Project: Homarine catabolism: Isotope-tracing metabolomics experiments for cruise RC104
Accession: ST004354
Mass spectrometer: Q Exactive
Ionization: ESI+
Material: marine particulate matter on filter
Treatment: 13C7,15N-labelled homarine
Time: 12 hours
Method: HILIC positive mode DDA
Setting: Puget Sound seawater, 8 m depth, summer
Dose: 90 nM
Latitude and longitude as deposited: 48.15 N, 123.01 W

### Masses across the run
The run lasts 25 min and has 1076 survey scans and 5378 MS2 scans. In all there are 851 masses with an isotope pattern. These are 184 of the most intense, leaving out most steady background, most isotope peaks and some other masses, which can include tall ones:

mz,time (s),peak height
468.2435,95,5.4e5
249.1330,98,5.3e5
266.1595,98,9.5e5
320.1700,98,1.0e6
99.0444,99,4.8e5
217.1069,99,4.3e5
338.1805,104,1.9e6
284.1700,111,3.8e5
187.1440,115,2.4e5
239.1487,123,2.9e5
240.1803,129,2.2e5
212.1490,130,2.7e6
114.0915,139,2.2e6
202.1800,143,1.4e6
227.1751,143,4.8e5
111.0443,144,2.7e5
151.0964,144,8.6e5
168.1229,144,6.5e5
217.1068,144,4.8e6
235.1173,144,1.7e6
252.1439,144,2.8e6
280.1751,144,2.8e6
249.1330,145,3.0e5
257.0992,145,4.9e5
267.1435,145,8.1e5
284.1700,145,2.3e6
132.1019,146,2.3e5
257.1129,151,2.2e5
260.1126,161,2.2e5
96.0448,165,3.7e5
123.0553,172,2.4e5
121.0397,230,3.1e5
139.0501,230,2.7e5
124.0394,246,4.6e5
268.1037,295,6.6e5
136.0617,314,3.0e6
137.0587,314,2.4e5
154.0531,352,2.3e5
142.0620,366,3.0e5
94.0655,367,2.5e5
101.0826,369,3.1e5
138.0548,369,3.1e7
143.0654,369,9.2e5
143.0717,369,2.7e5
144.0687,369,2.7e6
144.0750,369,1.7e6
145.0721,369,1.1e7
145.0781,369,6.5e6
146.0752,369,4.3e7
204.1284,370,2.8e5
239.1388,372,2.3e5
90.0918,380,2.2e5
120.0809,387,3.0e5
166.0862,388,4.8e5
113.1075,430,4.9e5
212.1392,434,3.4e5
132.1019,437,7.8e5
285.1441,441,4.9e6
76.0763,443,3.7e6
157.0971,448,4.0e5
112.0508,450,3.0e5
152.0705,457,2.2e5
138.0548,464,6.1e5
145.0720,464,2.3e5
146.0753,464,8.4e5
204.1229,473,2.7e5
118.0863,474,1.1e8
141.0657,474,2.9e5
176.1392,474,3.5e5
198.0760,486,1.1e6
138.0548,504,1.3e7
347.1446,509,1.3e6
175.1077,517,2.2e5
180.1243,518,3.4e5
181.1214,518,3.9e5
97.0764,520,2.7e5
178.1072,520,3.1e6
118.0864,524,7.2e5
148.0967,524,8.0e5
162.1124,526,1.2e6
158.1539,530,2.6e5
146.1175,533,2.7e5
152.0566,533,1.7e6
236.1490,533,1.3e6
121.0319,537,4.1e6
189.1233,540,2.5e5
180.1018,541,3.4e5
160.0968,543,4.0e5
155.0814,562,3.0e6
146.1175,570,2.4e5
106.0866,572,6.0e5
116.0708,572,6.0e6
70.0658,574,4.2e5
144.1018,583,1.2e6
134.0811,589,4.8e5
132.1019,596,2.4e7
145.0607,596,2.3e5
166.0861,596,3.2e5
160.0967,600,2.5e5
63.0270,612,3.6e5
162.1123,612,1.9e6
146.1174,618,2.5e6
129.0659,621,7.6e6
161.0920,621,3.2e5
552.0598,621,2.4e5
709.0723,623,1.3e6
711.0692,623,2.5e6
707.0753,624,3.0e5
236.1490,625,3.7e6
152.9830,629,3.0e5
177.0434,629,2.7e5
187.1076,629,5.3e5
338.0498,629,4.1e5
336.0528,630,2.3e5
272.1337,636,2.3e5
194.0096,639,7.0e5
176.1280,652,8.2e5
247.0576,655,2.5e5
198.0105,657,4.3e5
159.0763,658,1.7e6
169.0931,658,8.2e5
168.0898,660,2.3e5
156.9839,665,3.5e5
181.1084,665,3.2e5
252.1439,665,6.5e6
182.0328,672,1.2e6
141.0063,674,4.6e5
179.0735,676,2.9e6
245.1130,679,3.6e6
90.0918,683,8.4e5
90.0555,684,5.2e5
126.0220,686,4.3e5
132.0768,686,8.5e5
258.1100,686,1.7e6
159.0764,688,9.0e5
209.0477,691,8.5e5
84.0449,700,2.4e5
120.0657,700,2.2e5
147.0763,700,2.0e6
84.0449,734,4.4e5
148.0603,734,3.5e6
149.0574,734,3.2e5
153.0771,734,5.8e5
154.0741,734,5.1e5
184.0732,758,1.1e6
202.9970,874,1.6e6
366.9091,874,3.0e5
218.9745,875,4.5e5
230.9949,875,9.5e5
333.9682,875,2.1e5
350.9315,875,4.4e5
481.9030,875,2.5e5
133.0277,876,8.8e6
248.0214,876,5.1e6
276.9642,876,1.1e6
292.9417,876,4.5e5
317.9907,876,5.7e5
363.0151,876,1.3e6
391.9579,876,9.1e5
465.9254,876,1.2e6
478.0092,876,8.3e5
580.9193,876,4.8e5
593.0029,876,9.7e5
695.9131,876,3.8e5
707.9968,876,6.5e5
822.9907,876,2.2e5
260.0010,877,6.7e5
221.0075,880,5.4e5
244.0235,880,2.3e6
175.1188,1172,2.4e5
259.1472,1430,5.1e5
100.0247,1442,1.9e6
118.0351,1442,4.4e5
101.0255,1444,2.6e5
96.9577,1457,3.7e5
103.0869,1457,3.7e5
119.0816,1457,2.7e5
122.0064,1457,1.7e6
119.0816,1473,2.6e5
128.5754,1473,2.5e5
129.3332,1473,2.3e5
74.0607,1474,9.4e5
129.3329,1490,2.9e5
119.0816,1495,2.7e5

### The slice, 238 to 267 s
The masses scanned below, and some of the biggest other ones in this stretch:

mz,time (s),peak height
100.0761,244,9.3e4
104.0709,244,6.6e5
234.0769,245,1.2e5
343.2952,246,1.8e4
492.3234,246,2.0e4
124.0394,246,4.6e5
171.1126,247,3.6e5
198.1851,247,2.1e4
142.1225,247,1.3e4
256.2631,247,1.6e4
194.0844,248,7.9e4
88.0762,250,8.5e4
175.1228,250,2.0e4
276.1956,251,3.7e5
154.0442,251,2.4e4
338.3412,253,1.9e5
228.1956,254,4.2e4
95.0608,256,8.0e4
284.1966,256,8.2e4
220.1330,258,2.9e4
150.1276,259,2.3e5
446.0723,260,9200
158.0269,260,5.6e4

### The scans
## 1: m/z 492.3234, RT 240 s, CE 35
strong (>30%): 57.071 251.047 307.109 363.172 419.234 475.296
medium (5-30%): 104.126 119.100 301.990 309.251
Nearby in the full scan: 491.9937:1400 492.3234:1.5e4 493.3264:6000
Ion C28H47NO4P+, likely [M+NH4]+ of C28H43O4P; structure open.

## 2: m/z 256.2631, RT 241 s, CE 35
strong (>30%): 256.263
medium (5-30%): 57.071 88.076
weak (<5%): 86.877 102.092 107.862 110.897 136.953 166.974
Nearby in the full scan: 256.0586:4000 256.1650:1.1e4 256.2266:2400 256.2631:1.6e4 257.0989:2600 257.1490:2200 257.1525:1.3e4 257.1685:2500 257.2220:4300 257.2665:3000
Best ion formula, uncertain: C16H34NO+. The spectrum may be mixed.
Chance of each structure for C16H33NO [M+H]+: 4-Dodecylmorpholine, CCCCCCCCCCCCN1CCOCC1, p=0.28 | Palmitamide, CCCCCCCCCCCCCCCC(N)=O, p=0.08 | not listed, p=0.64
Peaks: 57.071 C4H9+ | 88.076 C4H10NO+ | 102.092 C5H12NO+ | 256.263 precursor

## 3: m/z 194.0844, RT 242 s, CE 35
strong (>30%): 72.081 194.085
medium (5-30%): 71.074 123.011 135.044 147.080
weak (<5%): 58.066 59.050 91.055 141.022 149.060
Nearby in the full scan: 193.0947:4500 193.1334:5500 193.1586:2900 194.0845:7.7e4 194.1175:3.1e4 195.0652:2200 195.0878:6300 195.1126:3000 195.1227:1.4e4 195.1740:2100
Best ion formula, uncertain: C7H16NO3S+.
Peaks: 58.066 C3H8N+ | 72.081 C4H10N+ | 123.011 C3H7O3S+ loss of C4H9N | 194.085 precursor

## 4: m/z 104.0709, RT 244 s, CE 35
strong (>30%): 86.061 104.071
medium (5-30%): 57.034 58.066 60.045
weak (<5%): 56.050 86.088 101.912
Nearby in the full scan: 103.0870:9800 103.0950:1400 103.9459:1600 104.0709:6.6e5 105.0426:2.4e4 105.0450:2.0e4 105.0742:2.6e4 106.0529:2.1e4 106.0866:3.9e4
Likely 3-aminoisobutanoic acid, CC(CN)C(=O)O (C4H9NO2, [M+H]+).
Chance of each structure for C4H9NO2 [M+H]+: 3-aminoisobutanoic acid, CC(CN)C(=O)O, p=0.79 | not listed, p=0.21
Peaks: 56.050 C3H6N+ loss of CH4O2 | 57.034 C3H5O+ loss of CH5NO | 58.066 C3H8N+ loss of CH2O2 | 60.045 C2H6NO+ loss of C2H4O | 86.061 C4H8NO+ loss of H2O | 104.071 precursor

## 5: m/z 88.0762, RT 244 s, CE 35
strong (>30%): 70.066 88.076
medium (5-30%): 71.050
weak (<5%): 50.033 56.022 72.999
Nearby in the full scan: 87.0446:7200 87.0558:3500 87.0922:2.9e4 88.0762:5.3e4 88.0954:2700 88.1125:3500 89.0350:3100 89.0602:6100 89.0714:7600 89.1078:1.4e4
Ion C4H10NO+, likely [M+H]+ of C4H9NO; structure open.
Chance of each structure for C4H9NO [M+H]+: 3-aminobut-3-en-2-ol, C=C(N)C(C)O, p=0.06 | 1-aminobut-3-en-1-ol, C=CCC(N)O, p=0.04 | 2-methylazetidin-2-ol, CC1(O)CCN1, p=0.04 | not listed, p=0.86
Peaks: 70.066 C4H8N+ loss of H2O | 71.050 C4H7O+ loss of NH3 | 88.076 precursor

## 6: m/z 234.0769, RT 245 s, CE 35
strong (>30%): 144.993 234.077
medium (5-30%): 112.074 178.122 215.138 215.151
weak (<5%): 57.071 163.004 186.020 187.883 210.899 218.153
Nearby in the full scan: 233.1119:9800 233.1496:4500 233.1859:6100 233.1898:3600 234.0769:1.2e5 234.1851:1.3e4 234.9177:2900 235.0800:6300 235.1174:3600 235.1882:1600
Tentatively C[N+](C)(CCO)CCCS(=O)(=O)[O-] (C7H17NO4S, [M+Na]+). Likely class: Organic sulfonic acids and derivatives.
Chance of each structure for C7H17NO4S [M+Na]+: C[N+](C)(CCO)CCCS(=O)(=O)[O-], p=0.54 | not listed, p=0.46
Peaks: 112.074 C4H11NNaO+ | 144.993 C3H6NaO3S+ loss of C4H11NO | 163.004 C3H8NaO4S+ loss of C4H9N | 234.077 precursor

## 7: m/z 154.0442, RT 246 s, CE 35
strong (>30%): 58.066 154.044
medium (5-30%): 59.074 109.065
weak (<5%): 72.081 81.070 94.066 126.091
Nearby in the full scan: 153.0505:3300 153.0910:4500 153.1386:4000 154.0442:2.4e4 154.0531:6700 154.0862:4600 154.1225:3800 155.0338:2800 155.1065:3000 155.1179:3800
Small ions: 109.065 C7H9O+, 94.066 C6H8N+, 81.070 C6H9+.

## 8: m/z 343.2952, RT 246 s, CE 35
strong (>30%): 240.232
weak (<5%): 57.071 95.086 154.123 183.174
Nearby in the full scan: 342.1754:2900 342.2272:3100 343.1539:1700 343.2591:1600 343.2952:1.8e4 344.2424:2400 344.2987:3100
Lauramidopropyl betaine, C19H39N2O3, [M]+, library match (level 2). SMILES CCCCCCCCCCCC(=O)NCCC[N+](C)(C)CC(=O)O The spectrum does not place double bonds or branches. (Organic acids and derivatives / Carboxylic acids and derivatives).
Peaks: 57.071 C4H9+ | 95.086 C7H11+ | 240.232 C15H30NO+

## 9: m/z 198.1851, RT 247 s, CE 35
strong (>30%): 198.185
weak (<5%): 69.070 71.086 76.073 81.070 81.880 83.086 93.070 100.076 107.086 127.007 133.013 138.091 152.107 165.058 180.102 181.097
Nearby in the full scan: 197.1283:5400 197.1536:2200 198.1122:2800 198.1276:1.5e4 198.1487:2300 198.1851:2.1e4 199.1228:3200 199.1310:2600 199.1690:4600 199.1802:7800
Composition C12H24NO+; not identified further. The spectrum may be mixed.

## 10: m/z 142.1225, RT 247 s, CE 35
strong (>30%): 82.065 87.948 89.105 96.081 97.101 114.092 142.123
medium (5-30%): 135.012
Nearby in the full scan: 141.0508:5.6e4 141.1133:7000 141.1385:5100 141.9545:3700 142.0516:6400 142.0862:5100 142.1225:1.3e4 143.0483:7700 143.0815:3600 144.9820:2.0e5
Composition C8H16NO+; not identified further.
Chance of each structure for C8H15NO [M+H]+: 5-ethyl-1-methyl-1-oxido-3,6-dihydro-2H-pyridin-1-ium, CCC1=CCC[N+](C)([O-])C1, p=0.05 | 2,3,3a,5,6,7,8,8a-octahydro-1H-oxepino[3,2-b]pyrrole, C1CCC2NCCC2OC1, p=0.04 | CCCC(C#N)CC(C)O (in silico), p=0.03 | not listed, p=0.88
Peaks: 82.065 C5H8N+ loss of C3H8O | 96.081 C6H10N+ loss of C2H6O | 97.101 C7H13+ loss of CH3NO | 114.092 C6H12NO+ loss of C2H4 | 142.123 precursor

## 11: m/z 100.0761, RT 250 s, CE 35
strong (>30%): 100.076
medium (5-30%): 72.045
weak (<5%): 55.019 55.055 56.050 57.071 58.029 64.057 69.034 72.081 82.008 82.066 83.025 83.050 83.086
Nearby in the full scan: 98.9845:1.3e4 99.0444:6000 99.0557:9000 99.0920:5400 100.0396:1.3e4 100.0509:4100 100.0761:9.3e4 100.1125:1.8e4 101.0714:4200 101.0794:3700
Ion C5H10NO+, likely [M+H]+ of C5H9NO; structure open.
Chance of each structure for C5H9NO [M+H]+: Butyl isocyanate, CCCCN=C=O, p=0.16 | 4-ethylazetidin-2-one, CCC1CC(=O)N1, p=0.07 | not listed, p=0.77
Peaks: 55.019 C3H3O+ loss of C2H7N | 55.055 C4H7+ loss of CH3NO | 56.050 C3H6N+ loss of C2H4O | 57.071 C4H9+ loss of HNCO | 58.029 C2H4NO+ loss of C3H6 | 69.034 C4H5O+ loss of CH5N | 72.045 C3H6NO+ loss of C2H4 | 72.081 C4H10N+ loss of CO | 82.066 C5H8N+ loss of H2O | 83.050 C5H7O+ loss of NH3 | 100.076 precursor

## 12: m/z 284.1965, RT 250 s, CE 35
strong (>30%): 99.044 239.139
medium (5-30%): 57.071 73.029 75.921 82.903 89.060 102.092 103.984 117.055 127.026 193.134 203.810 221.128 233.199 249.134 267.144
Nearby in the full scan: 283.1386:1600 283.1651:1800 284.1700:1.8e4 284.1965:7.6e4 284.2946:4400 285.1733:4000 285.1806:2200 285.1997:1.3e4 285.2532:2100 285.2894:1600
Best ion formula, uncertain: C14H26N3O3+. A better scan would help confirm this.
Peaks: 57.071 C4H9+ | 73.029 C3H5O2+ | 99.044 C5H7O2+ | 102.092 C5H12NO+ | 117.055 C5H9O3+ | 193.134 C11H17N2O+ loss of C3H9NO2 | 221.128 C12H17N2O2+ | 239.139 C12H19N2O3+ loss of C2H7N

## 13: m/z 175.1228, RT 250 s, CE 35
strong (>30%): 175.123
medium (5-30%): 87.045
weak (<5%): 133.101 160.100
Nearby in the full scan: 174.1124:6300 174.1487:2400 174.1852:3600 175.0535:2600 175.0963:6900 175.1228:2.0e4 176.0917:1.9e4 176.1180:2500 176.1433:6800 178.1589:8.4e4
Best ion formula, uncertain: C11H15N2+. A better scan would help confirm this.

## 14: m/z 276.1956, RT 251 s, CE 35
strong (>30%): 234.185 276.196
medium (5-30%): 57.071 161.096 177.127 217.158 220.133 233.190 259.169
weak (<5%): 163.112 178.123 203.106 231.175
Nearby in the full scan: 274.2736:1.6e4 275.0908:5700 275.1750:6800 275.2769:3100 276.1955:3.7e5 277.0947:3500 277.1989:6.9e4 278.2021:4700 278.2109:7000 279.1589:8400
Composition C17H26NO2+; not identified further.
Chance of each structure for C17H25NO2 [M+H]+: CC(C)(C)c1cc(C2CC(=O)N2)cc(C(C)(C)C)c1O (in silico), p=0.10 | 3-(3,5-ditert-butyl-2-hydroxyphenyl)prop-2-enamide, CC(C)(C)c1cc(C=CC(N)=O)c(O)c(C(C)(C)C)c1, p=0.03 | not listed, p=0.87
Peaks: 57.071 C4H9+ | 161.096 C11H13O+ | 177.127 C12H17O+ loss of C5H9NO | 203.106 C13H15O2+ loss of C4H11N | 217.158 C15H21O+ loss of C2H5NO | 220.133 C13H18NO2+ loss of C4H8 | 233.190 C16H25O+ loss of HNCO | 234.185 C15H24NO+ loss of C2H2O | 259.169 C17H23O2+ loss of NH3 | 276.196 precursor

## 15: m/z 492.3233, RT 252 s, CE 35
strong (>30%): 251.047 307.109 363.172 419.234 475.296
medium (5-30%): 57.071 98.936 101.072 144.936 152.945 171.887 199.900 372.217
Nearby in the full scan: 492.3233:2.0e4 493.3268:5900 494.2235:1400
Ion C28H47NO4P+, likely [M+NH4]+ of C28H43O4P; structure open.

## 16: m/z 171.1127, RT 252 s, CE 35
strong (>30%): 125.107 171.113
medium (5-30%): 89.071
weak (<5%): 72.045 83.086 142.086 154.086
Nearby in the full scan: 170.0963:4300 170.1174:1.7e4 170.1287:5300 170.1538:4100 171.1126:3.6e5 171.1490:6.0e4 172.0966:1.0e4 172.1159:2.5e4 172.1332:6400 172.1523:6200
Ion C8H15N2O2+, likely [M+H]+ of C8H14N2O2; structure open. Likely class: Carboxylic acids and derivatives.
Peaks: 72.045 C3H6NO+ loss of C5H9NO | 89.071 C3H9N2O+ loss of C5H6O | 125.107 C7H13N2+ loss of CH2O2 | 154.086 C8H12NO2+ loss of NH3 | 171.113 precursor

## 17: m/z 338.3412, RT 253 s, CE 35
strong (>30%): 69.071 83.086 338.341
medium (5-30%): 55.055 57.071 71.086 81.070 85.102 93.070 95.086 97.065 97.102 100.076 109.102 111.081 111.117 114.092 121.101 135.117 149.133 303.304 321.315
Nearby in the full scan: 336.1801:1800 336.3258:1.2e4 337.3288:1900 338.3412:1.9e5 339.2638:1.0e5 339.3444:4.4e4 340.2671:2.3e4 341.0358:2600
Likely the lipid FA 22:1 amide (C22H43NO, [M+H]+).
Peaks: 55.055 C4H7+ | 57.071 C4H9+ | 69.071 C5H9+ | 71.086 C5H11+ | 81.070 C6H9+ | 83.086 C6H11+ | 85.102 C6H13+ | 93.070 C7H9+ | 95.086 C7H11+ | 97.065 C6H9O+ | 97.102 C7H13+ | 100.076 C5H10NO+ | 109.102 C8H13+ | 111.081 C7H11O+ | 111.117 C8H15+ | 114.092 C6H12NO+ | 121.101 C9H13+ | 135.117 C10H15+ | 149.133 C11H17+ | 321.315 C22H41O+ loss of NH3 | 338.341 precursor

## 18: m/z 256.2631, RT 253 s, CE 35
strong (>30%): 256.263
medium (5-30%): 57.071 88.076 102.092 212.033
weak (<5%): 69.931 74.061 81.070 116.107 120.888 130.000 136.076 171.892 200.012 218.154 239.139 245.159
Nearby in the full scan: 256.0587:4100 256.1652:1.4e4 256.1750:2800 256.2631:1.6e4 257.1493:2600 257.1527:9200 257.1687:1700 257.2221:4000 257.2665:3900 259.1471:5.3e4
Tentatively Palmitamide, CCCCCCCCCCCCCCCC(N)=O or a related isomer (C16H33NO, [M+H]+). The spectrum may be mixed.
Chance of each structure for C16H33NO [M+H]+: Palmitamide, CCCCCCCCCCCCCCCC(N)=O, p=0.39 | not listed, p=0.61
Peaks: 57.071 C4H9+ | 74.061 C3H8NO+ | 81.070 C6H9+ | 88.076 C4H10NO+ | 102.092 C5H12NO+ | 116.107 C6H14NO+ | 256.263 precursor

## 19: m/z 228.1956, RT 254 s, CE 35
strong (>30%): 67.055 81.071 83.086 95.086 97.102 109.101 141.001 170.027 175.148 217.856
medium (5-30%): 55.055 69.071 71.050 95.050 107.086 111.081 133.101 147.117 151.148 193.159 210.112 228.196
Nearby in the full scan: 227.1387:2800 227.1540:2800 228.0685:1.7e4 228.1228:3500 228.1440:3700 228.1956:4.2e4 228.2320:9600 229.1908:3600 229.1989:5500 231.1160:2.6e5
Composition C13H26NO2+; not identified further.
Peaks: 55.055 C4H7+ | 67.055 C5H7+ | 69.071 C5H9+ | 71.050 C4H7O+ | 81.071 C6H9+ | 83.086 C6H11+ | 95.050 C6H7O+ | 95.086 C7H11+ | 97.102 C7H13+ | 107.086 C8H11+ | 109.101 C8H13+ | 111.081 C7H11O+ | 133.101 C10H13+ | 147.117 C11H15+ | 151.148 C11H19+ loss of C2H7NO2 | 175.148 C13H19+ loss of 2 H2O + NH3 | 193.159 C13H21O+ loss of H2O + NH3 | 228.196 precursor

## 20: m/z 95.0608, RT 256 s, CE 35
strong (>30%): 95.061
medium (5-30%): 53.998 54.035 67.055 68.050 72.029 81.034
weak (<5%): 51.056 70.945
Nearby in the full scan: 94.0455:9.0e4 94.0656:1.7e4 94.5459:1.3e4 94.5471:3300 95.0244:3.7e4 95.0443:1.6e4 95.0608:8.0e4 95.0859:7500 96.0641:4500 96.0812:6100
Precursor loses HCN to 68.050.

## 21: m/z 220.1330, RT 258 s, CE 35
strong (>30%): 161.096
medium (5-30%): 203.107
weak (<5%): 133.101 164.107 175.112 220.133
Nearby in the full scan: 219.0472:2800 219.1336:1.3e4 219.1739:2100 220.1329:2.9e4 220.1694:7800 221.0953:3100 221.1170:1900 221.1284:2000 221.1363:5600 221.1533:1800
Composition C13H18NO2+; not identified further.
Peaks: 161.096 C11H13O+ loss of C2H5NO | 164.107 C10H14NO+ loss of C3H4O | 203.107 C13H15O2+ loss of NH3 | 220.133 precursor

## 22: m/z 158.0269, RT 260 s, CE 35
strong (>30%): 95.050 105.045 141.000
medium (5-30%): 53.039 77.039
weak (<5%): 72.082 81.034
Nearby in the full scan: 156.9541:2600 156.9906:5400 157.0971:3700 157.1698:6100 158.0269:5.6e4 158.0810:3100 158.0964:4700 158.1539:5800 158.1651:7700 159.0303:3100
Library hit: Benzenesulfonamide; C6H7NO2S; [M+H]+; N=S(=O)(O)c1ccccc1. Isomers are not excluded.
Peaks: 53.039 C4H5+ | 77.039 C6H5+ phenyl | 81.034 C5H5O+ loss of CH3NOS | 95.050 C6H7O+ loss of HNOS | 141.000 C6H5O2S+ loss of NH3

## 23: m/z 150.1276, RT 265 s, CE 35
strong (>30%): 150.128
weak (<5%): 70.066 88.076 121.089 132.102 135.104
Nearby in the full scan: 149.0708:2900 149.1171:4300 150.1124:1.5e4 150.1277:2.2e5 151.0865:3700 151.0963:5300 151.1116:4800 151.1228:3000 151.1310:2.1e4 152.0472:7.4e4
Composition C10H16N+; not identified further.
Peaks: 70.066 C4H8N+ loss of C6H8 | 121.089 C8H11N+• | 135.104 C9H13N+• | 150.128 precursor

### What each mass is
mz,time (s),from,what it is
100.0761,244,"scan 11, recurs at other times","probably C5H9NO [M+H]+ (perhaps background, or a peak's tail)"
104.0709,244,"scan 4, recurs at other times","likely 3-aminoisobutanoic acid, C4H9NO2 [M+H]+ (perhaps background, or a peak's tail)"
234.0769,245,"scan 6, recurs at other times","tentatively C[N+](C)(CCO)CCCS(=O)(=O)[O-], C7H17NO4S [M+Na]+, usually a lab contaminant (perhaps background, or a peak's tail)"
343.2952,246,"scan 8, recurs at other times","putatively Lauramidopropyl betaine or an isomer, C19H39N2O3 [M]+, usually a lab contaminant (perhaps background, or a peak's tail)"
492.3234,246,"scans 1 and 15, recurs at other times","probably C28H43O4P [M+NH4]+ (perhaps background, or a peak's tail)"
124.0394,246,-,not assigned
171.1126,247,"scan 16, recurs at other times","probably C8H14N2O2 [M+H]+ (perhaps background, or a peak's tail)"
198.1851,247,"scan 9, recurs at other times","probably C12H24NO+ (the spectrum may be mixed) (perhaps background, or a peak's tail)"
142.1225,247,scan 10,C8H16NO+
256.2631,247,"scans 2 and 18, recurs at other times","tentatively Palmitamide or an isomer, C16H33NO [M+H]+ (the spectrum may be mixed), usually a lab contaminant (perhaps background, or a peak's tail)"
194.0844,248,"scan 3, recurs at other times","tentatively C7H16NO3S+ (perhaps background, or a peak's tail)"
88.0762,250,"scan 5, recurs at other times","probably C4H9NO [M+H]+ (perhaps background, or a peak's tail)"
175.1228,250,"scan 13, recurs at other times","tentatively C11H15N2+ (perhaps background, or a peak's tail)"
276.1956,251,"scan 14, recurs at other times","C17H26NO2+ (perhaps background, or a peak's tail)"
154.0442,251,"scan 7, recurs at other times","not assigned (perhaps background, or a peak's tail)"
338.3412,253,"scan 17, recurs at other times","likely FA 22:1 amide, C22H43NO [M+H]+, usually a lab contaminant (perhaps background, or a peak's tail)"
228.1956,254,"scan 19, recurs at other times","C13H26NO2+ (perhaps background, or a peak's tail)"
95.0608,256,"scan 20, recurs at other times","not assigned (perhaps background, or a peak's tail)"
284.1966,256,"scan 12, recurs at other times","tentatively C14H26N3O3+ (perhaps background, or a peak's tail)"
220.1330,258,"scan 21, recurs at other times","C13H18NO2+ (perhaps background, or a peak's tail)"
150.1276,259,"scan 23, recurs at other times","C10H16N+ (perhaps background, or a peak's tail)"
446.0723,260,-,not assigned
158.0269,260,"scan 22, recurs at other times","putatively Benzenesulfonamide, C6H7NO2S [M+H]+ (perhaps background, or a peak's tail)"